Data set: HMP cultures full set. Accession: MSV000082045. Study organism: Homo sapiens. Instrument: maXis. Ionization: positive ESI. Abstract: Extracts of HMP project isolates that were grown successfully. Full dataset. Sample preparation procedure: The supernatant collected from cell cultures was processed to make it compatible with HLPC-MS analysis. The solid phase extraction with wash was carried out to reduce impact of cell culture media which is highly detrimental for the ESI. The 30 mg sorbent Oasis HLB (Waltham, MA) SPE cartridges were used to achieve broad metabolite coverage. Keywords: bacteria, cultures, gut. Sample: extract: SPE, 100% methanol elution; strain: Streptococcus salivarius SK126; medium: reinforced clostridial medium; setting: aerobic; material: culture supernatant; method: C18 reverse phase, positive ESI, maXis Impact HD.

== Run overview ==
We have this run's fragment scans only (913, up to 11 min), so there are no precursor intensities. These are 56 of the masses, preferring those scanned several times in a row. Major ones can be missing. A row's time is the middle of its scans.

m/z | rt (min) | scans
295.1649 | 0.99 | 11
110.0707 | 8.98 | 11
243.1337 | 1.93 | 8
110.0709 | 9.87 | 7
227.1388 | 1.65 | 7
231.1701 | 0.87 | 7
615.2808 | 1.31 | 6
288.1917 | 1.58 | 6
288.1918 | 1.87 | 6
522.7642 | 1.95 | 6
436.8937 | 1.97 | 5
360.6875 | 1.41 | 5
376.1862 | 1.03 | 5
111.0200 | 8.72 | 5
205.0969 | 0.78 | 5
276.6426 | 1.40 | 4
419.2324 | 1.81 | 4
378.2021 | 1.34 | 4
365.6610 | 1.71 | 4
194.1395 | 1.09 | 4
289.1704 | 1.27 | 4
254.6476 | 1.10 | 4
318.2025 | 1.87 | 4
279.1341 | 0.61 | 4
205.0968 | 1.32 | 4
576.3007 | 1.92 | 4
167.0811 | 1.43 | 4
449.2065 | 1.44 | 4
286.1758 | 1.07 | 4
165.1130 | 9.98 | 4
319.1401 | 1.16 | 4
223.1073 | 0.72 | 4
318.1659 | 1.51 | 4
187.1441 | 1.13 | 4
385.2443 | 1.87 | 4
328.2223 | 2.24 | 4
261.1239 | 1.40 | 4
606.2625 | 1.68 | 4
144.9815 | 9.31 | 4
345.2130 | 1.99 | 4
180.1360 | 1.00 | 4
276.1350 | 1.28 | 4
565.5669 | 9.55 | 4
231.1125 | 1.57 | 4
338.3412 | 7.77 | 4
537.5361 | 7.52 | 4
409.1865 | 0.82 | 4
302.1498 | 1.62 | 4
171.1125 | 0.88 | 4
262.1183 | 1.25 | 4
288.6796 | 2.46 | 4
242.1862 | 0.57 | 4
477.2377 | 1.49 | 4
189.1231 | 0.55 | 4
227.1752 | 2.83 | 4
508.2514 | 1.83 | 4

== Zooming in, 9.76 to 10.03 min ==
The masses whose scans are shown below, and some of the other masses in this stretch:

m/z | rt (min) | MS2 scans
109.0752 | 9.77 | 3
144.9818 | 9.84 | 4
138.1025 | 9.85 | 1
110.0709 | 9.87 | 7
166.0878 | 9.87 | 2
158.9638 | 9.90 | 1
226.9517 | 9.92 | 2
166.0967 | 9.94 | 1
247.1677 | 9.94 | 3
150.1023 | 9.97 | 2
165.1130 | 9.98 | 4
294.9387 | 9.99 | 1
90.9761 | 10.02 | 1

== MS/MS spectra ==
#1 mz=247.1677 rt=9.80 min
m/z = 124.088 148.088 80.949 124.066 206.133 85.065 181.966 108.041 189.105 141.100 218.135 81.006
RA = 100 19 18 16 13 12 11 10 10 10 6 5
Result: Ion formula probably C12H19N6+. This scan alone may not settle the call.

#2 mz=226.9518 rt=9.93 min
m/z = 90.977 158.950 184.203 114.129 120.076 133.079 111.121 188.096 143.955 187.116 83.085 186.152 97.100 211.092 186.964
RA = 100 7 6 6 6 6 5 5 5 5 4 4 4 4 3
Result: Likely salt cluster ion.

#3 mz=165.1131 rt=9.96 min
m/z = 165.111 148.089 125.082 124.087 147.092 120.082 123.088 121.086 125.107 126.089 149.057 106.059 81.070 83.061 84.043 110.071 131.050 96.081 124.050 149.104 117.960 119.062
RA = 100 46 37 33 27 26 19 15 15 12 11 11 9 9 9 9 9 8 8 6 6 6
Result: The ion is C8H13N4+. This scan alone may not settle the call.

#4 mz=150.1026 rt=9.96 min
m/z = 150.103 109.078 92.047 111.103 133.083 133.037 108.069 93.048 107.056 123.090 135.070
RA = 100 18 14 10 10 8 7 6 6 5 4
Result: Ion formula probably C8H12N3+.

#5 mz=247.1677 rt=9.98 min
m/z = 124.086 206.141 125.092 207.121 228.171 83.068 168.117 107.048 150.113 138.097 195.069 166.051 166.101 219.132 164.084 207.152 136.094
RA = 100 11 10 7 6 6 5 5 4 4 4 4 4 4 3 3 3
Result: The ion is C12H19N6+. This scan alone may not settle the call.
Fragment ions: 124.086 C6H10N3+; 206.141 C10H16N5+ (loss of C2H3N)

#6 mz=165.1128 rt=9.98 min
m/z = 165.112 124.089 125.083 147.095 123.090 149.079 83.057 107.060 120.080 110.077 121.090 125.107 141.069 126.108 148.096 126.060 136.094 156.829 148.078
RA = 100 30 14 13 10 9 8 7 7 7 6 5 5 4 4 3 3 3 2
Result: The ion is C8H13N4+. This scan alone may not settle the call.

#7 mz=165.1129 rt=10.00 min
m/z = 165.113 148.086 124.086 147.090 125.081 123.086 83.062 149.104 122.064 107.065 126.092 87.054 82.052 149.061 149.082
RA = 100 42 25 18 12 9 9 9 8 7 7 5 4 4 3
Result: The ion is C8H13N4+. This scan alone may not settle the call.
Fragment ions: 124.086 C6H10N3+ (loss of C2H3N); 125.081 C5H9N4+ (loss of C3H4); 148.086 C8H10N3+ (loss of NH3); 149.082 C7H9N4+ (loss of CH4); 165.113 C8H13N4+ (precursor)

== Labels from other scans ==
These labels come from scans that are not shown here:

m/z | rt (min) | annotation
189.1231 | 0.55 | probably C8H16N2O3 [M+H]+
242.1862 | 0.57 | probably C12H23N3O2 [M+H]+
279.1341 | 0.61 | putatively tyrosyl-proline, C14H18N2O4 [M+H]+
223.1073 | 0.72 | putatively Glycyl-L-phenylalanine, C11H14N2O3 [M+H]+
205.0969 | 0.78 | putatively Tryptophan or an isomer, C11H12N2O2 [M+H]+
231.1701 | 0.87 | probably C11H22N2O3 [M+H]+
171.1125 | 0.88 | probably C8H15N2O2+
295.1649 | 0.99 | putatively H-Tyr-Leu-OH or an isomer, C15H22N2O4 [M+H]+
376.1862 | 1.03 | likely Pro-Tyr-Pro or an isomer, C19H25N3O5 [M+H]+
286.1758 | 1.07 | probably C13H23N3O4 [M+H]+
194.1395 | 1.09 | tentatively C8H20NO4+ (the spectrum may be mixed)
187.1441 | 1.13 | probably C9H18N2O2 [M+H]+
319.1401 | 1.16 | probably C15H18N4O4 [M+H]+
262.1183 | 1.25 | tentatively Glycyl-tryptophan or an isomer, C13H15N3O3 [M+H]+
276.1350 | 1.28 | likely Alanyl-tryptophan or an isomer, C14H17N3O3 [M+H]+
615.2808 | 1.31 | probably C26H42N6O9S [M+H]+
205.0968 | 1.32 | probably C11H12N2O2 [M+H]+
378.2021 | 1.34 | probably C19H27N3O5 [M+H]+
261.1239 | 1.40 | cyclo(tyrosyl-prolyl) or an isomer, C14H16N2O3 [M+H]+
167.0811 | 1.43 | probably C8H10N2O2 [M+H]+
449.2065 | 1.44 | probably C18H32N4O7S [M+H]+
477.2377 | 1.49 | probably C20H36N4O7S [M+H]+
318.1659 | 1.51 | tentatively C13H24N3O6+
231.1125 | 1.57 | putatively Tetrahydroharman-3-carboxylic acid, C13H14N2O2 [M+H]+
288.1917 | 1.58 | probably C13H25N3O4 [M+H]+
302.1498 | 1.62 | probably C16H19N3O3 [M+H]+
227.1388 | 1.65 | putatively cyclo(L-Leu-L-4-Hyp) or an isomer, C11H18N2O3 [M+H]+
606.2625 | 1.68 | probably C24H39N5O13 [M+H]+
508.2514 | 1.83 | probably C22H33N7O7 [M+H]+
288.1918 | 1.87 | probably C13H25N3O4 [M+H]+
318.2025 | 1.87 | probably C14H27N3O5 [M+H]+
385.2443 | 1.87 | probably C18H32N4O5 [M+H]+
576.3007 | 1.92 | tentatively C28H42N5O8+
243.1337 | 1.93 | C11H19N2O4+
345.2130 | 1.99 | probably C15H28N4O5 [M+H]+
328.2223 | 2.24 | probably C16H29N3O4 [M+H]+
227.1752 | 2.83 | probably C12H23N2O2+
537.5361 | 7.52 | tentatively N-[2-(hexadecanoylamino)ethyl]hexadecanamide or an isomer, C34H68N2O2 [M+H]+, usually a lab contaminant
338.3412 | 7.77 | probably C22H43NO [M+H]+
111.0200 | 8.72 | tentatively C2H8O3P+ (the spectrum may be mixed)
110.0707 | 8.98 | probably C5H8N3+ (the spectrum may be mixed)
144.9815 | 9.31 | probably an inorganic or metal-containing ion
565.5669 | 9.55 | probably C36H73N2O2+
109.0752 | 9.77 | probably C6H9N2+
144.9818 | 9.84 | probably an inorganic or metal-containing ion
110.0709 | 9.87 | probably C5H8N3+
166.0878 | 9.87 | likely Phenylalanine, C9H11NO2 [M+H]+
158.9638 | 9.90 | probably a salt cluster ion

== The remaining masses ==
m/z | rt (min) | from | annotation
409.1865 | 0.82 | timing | probably [2M+H]+ of the molecule that gives 205.0969 (putatively Tryptophan or an isomer)
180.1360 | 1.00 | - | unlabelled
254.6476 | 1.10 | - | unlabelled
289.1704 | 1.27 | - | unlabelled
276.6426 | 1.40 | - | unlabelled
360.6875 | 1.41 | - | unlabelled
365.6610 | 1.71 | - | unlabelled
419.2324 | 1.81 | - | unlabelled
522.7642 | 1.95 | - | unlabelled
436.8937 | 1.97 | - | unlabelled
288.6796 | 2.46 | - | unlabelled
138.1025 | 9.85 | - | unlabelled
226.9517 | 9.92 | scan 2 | probably a salt cluster ion
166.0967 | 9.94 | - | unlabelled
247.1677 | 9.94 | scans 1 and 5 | tentatively C12H19N6+
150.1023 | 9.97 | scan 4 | tentatively C8H12N3+
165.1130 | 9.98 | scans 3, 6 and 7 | probably C8H13N4+
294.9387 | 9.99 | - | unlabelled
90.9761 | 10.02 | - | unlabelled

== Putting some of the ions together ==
- At 0.78 min, 2 masses probably come from one molecule, putatively Tryptophan or an isomer (C11H12N2O2): 205.0969 [M+H]+ and 409.1865 [2M+H]+.